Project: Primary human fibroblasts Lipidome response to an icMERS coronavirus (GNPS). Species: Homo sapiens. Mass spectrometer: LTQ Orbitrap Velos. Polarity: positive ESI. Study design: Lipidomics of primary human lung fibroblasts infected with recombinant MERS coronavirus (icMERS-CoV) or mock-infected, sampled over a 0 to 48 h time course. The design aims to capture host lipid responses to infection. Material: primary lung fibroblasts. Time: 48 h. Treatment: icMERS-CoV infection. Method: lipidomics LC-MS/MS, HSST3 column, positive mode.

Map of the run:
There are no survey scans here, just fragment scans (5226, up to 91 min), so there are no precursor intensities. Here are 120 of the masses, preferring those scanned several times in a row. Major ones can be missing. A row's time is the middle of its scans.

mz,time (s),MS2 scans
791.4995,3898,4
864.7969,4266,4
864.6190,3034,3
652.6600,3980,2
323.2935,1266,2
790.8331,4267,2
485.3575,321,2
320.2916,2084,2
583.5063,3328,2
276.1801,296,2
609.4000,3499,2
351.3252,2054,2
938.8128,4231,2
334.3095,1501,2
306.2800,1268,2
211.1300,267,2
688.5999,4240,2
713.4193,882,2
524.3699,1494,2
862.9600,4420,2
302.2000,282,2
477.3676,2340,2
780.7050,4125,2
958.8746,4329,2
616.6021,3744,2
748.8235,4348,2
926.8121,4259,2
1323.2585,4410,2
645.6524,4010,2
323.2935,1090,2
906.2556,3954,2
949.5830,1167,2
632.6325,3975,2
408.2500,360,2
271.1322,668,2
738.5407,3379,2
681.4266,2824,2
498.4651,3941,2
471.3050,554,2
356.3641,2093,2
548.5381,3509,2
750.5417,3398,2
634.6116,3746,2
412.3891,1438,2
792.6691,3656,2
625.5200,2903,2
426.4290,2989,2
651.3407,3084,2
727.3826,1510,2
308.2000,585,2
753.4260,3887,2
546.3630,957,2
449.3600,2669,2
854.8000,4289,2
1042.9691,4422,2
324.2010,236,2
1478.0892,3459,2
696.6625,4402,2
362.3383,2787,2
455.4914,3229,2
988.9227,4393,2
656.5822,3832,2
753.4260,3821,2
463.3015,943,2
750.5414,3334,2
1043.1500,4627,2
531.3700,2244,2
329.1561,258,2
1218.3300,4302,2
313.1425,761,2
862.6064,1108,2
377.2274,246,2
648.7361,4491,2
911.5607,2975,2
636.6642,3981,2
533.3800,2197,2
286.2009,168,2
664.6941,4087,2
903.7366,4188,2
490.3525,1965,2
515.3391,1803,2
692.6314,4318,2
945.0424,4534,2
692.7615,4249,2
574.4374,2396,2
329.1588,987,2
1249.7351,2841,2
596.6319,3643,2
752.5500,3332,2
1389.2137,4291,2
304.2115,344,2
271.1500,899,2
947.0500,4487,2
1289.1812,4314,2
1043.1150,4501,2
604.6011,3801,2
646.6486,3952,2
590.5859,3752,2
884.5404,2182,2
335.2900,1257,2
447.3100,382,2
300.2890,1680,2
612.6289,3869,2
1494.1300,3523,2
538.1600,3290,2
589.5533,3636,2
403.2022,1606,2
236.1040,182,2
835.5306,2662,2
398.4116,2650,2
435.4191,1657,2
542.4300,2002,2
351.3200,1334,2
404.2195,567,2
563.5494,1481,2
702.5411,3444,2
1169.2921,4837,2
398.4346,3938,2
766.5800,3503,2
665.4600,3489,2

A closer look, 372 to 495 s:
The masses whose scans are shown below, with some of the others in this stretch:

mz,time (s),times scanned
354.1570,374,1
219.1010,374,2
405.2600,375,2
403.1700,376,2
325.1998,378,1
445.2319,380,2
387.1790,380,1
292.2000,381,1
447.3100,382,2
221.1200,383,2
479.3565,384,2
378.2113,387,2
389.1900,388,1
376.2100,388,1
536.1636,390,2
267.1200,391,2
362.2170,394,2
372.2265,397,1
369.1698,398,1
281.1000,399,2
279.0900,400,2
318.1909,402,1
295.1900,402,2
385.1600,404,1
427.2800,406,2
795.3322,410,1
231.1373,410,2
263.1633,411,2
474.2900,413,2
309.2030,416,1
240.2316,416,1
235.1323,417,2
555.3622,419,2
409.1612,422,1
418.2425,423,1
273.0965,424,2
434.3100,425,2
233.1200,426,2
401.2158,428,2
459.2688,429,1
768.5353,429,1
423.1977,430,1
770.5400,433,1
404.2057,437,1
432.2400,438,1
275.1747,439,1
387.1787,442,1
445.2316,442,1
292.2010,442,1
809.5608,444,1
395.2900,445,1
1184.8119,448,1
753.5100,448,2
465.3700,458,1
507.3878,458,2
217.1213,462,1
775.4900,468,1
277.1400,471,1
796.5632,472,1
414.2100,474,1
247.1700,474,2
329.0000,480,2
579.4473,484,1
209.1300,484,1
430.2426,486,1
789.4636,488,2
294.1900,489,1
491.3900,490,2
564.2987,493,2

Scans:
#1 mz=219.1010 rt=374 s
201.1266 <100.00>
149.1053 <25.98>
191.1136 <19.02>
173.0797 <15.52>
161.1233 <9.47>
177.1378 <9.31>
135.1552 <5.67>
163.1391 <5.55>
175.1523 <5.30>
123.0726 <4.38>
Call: The ion is C13H15O3+. A better scan would help confirm this. Some main peaks are unassigned, so the spectrum may be mixed.

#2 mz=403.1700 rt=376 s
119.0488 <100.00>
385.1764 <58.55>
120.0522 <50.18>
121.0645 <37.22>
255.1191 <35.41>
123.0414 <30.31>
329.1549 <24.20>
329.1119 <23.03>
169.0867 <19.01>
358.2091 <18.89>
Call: By mass alone: 169.0867 C9H13O3+. No confident formula. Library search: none.

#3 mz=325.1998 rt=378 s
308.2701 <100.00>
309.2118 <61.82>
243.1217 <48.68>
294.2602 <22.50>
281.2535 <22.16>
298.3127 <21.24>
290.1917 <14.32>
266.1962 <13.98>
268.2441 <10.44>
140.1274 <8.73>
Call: Tentative composition C18H29O5+. A better scan would help confirm this. Some main peaks are unassigned, so the spectrum may be mixed.

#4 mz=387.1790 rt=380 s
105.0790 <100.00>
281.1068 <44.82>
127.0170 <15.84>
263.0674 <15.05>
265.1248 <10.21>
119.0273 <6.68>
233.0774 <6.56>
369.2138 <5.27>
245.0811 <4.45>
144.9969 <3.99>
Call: Tentative composition C22H27O6+. A better scan would help confirm this. Some main peaks are unassigned, so the spectrum may be mixed.

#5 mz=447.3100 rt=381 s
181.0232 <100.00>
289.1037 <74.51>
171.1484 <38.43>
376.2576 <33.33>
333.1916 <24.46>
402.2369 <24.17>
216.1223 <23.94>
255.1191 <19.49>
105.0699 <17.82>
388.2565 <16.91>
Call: By mass alone: 105.0699 C8H9+. No confident formula. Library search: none.

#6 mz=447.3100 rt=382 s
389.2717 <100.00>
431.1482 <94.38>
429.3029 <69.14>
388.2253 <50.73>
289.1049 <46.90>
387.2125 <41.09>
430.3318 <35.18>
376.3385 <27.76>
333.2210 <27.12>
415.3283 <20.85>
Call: Tentative composition C27H43O5+. Some main peaks are unassigned, so the spectrum may be mixed.

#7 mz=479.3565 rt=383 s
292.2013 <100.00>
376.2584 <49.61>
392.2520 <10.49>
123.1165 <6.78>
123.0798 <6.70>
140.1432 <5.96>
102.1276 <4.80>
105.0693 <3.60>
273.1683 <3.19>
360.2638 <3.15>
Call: By mass alone: 140.1432 C9H18N+, 123.1165 C9H15+. No confident formula. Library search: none.

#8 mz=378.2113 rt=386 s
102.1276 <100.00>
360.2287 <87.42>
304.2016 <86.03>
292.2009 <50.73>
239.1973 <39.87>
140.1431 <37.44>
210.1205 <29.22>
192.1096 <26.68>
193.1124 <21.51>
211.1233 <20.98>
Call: Tentative composition C17H32NO8+. The call may need more than this one scan.

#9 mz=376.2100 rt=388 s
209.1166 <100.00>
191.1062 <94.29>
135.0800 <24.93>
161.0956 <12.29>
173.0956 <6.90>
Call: C21H26O5, seen as [M+NH4]+. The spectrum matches Bisphenol A (2,3-dihydroxypropyl) glycidyl ether, CC(C)(c1ccc(OCC(O)CO)cc1)c1ccc(OCC2CO2)cc1 (MSI level 2). Stereochemistry is not determined.
Peaks:
209.1166 = C12H17O3+ from *C(C)(C)c1ccc(OCC(O)CO)cc1
191.1062 = C12H15O2+ from *C(C)(C)c1ccc(OCC2CO2)cc1
173.0956 = C12H13O+
161.0956 = C11H13O+
135.0800 = C9H11O+

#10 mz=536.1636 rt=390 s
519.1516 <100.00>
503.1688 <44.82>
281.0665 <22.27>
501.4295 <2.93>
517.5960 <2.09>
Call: Reads as siloxane background ion. A better scan would help confirm this. Confidence 0.93.

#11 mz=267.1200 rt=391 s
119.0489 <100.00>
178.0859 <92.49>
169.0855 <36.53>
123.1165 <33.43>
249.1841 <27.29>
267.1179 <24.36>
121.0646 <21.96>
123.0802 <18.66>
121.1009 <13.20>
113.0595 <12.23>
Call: Tentative composition C14H19O5+. Confidence 0.77.
Peaks:
169.0855 = C9H13O3+
123.1165 = C9H15+
123.0802 = C8H11O+
121.1009 = C9H13+
121.0646 = C8H9O+
119.0489 = C8H7O+
113.0595 = C6H9O2+

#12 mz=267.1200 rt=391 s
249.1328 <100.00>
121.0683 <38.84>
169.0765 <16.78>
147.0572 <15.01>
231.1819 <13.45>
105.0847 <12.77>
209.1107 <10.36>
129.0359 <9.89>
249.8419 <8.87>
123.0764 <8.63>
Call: Tentative composition C14H19O5+. A better scan would help confirm this. Some main peaks are unassigned, so the spectrum may be mixed.

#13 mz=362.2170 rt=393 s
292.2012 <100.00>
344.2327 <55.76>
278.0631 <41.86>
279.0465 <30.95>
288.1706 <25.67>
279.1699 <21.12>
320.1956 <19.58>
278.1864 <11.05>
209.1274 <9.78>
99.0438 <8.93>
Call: Tentative composition C17H32NO7+. A better scan would help confirm this.

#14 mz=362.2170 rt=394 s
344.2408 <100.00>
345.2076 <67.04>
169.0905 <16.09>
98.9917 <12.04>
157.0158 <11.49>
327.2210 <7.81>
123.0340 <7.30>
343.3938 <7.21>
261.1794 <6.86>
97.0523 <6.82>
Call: Tentative composition C17H32NO7+. A better scan would help confirm this. Some main peaks are unassigned, so the spectrum may be mixed.

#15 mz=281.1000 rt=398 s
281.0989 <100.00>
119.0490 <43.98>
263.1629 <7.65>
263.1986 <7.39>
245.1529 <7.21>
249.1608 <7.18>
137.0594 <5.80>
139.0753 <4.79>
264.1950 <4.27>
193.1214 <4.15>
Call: Tentative composition C14H17O6+. Confidence 0.53.
Peaks:
281.0989 = C14H17O6+ (precursor)
193.1214 = C12H17O2+
139.0753 = C8H11O2+
137.0594 = C8H9O2+
119.0490 = C8H7O+

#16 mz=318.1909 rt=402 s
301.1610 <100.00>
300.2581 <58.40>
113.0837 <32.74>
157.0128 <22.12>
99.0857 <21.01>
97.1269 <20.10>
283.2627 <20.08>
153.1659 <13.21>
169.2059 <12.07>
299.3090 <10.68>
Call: Tentative composition C15H28NO6+. A better scan would help confirm this.

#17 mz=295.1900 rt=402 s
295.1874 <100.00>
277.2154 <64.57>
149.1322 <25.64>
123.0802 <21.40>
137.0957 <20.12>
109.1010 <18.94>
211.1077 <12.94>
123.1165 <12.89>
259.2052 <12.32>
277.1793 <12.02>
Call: Precursor loses H2O to 277.1793, C6H10O4 to 149.1322. By mass alone: 149.1322 C11H17+, 123.1165 C9H15+, 109.1010 C8H13+. No confident formula. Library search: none.

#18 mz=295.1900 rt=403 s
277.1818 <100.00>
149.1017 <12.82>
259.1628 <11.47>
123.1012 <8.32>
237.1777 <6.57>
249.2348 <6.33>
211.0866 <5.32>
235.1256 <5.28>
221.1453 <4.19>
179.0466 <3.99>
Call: Tentative composition C17H27O4+.

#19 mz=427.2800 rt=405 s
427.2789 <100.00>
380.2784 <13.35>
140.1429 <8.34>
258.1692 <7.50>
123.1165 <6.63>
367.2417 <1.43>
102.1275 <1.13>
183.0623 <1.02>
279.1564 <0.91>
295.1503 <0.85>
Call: By mass alone: 140.1429 C9H18N+, 123.1165 C9H15+, 102.1275 C6H16N+. No confident formula. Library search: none.

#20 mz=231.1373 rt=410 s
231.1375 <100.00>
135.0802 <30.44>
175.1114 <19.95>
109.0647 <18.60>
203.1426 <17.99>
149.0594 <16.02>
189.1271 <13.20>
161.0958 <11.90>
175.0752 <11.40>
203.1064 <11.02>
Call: The ion is C15H19O2+. Confidence 0.99.
Peaks:
231.1375 = C15H19O2+ (precursor)
203.1426 = C14H19O+
203.1064 = C13H15O2+
189.1271 = C13H17O+
175.1114 = C12H15O+
175.0752 = C11H11O2+
161.0958 = C11H13O+
149.0594 = C9H9O2+
135.0802 = C9H11O+
109.0647 = C7H9O+

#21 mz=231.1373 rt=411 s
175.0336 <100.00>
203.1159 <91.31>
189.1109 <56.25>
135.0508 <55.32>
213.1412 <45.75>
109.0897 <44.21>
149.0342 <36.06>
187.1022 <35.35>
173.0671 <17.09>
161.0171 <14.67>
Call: The ion is C15H19O2+. A better scan would help confirm this. Some main peaks are unassigned, so the spectrum may be mixed.

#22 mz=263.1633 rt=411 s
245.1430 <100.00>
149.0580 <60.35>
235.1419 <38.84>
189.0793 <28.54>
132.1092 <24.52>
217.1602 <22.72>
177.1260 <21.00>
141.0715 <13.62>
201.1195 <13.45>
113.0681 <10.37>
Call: The ion is C16H23O3+. A better scan would help confirm this. Some main peaks are unassigned, so the spectrum may be mixed.

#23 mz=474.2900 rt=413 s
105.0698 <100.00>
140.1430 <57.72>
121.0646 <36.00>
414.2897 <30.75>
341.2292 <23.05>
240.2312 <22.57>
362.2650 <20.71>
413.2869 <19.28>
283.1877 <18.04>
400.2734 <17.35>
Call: By mass alone: 140.1430 C9H18N+, 105.0698 C8H9+. No confident formula. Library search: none.

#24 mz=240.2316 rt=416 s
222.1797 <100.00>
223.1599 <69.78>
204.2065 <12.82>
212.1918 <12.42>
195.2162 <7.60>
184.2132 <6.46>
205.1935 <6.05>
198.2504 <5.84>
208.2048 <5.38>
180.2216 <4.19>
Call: Tentative composition C15H30NO+. Some main peaks are unassigned, so the spectrum may be mixed.

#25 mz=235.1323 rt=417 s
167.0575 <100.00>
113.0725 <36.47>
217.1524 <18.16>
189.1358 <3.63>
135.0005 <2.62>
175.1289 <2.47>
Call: The ion is C14H19O3+. A better scan would help confirm this. Some main peaks are unassigned, so the spectrum may be mixed.

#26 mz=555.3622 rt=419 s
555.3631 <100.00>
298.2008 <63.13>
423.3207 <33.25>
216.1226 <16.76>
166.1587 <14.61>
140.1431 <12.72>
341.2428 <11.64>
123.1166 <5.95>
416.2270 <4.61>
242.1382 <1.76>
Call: Likely formula C29H50N2O8 ([M+H]+, ion C29H51N2O8+). A better scan would help confirm this. Confidence 0.83.
Peaks:
555.3631 = C29H51N2O8+ (precursor)
423.3207 = C24H43N2O4+
416.2270 = C20H34NO8+
341.2428 = C18H33N2O4+
298.2008 = C16H28NO4+
216.1226 = C10H18NO4+
166.1587 = C11H20N+
140.1431 = C9H18N+
123.1166 = C9H15+

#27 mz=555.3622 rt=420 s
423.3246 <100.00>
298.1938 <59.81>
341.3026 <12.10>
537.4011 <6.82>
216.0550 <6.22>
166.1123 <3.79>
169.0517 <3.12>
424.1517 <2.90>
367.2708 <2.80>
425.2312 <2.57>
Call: Tentative composition C29H51N2O8+. A better scan would help confirm this.

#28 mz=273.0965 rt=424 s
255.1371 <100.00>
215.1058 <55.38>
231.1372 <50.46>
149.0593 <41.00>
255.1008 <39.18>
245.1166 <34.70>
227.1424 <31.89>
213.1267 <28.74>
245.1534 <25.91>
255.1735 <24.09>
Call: No confident formula. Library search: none.

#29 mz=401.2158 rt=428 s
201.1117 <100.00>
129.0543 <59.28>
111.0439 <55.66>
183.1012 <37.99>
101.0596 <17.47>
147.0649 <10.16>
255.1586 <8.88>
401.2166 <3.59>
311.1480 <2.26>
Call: The ion is C20H33O8+. Confidence 1.00. Likely class: Carboxylic acids and derivatives.
Peaks:
401.2166 = C20H33O8+ (precursor)
255.1586 = C14H23O4+
201.1117 = C10H17O4+
183.1012 = C10H15O3+
147.0649 = C6H11O4+
129.0543 = C6H9O3+
111.0439 = C6H7O2+
101.0596 = C5H9O2+

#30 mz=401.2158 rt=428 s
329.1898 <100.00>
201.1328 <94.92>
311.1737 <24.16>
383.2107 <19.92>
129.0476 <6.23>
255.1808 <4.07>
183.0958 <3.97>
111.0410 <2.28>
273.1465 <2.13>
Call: The ion is C20H33O8+. A better scan would help confirm this. Some main peaks are unassigned, so the spectrum may be mixed.

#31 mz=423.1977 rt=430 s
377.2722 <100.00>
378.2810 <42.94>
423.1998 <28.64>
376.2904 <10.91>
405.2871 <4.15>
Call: The ion is C20H32NaO8+. Another ion of the same compound would help confirm this. Some main peaks are unassigned, so the spectrum may be mixed.

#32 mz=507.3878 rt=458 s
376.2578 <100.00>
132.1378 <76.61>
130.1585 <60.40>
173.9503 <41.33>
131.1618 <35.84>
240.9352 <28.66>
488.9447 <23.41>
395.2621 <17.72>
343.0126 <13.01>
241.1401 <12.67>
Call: By mass alone: 132.1378 C7H18NO+, 130.1585 C8H20N+. No confident formula. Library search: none.

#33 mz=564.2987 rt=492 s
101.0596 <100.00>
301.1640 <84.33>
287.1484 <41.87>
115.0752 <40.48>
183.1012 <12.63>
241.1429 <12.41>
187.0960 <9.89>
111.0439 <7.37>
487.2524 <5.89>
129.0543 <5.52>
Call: Likely formula C26H42O12 ([M+NH4]+, ion C26H46NO12+). Confidence 0.95.
Peaks:
487.2524 = C24H39O10+
301.1640 = C15H25O6+
287.1484 = C14H23O6+
241.1429 = C13H21O4+
187.0960 = C9H15O4+
183.1012 = C10H15O3+
129.0543 = C6H9O3+
115.0752 = C6H11O2+
111.0439 = C6H7O2+
101.0596 = C5H9O2+

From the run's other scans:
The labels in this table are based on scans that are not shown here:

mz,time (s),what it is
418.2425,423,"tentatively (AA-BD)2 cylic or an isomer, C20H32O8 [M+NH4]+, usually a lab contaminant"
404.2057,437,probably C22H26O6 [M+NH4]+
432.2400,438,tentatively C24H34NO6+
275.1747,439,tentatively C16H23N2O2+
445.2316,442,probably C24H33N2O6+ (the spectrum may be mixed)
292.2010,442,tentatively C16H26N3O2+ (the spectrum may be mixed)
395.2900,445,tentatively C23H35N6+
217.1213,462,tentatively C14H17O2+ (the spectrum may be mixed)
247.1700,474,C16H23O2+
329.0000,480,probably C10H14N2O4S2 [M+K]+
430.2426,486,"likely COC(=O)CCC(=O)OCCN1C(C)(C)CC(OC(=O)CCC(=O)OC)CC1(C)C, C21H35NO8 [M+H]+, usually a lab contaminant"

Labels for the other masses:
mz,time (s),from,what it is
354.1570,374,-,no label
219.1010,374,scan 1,probably C13H15O3+ (the spectrum may be mixed)
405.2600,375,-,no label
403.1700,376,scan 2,no label
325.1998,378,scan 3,tentatively C18H29O5+ (the spectrum may be mixed)
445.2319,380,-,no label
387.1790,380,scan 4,tentatively C22H27O6+ (the spectrum may be mixed)
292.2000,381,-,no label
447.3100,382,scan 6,tentatively C27H43O5+ (the spectrum may be mixed)
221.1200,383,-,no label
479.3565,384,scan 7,no label
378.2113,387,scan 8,tentatively C17H32NO8+
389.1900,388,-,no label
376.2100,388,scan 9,"putatively Bisphenol A (2,3-dihydroxypropyl) glycidyl ether, C21H26O5 [M+NH4]+, usually a lab contaminant"
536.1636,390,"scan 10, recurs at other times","probably a siloxane background ion (perhaps background, or a peak's tail)"
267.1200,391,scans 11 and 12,tentatively C14H19O5+
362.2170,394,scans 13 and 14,tentatively C17H32NO7+
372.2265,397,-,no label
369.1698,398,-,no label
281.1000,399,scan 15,tentatively C14H17O6+
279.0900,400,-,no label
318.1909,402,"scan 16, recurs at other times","tentatively C15H28NO6+ (perhaps background, or a peak's tail)"
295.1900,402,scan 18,tentatively C17H27O4+
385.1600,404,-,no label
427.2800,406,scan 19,no label
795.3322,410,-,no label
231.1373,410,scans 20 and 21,C15H19O2+
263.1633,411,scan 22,probably C16H23O3+ (the spectrum may be mixed)
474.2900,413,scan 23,no label
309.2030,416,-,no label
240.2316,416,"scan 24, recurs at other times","tentatively C15H30NO+ (the spectrum may be mixed) (perhaps background, or a peak's tail)"
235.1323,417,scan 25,probably C14H19O3+ (the spectrum may be mixed)
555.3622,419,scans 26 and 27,probably C29H50N2O8 [M+H]+
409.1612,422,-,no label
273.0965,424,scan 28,no label
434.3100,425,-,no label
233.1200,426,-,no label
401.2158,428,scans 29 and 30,C20H33O8+
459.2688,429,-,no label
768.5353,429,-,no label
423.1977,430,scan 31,probably C20H32NaO8+ (the spectrum may be mixed)
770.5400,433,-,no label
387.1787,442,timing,probably [M+H]+ of the molecule that gives 404.2057 (C22H26O6)
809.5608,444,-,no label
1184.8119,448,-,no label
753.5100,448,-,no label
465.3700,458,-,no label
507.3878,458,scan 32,no label
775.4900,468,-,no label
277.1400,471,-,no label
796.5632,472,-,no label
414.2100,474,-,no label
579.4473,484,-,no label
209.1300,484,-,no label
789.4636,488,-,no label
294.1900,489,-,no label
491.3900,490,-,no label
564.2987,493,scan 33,probably C26H42O12 [M+NH4]+

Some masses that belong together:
- At 437 s, 2 masses probably come from one molecule, C22H26O6: 404.2057 [M+NH4]+ and 387.1787 [M+H]+.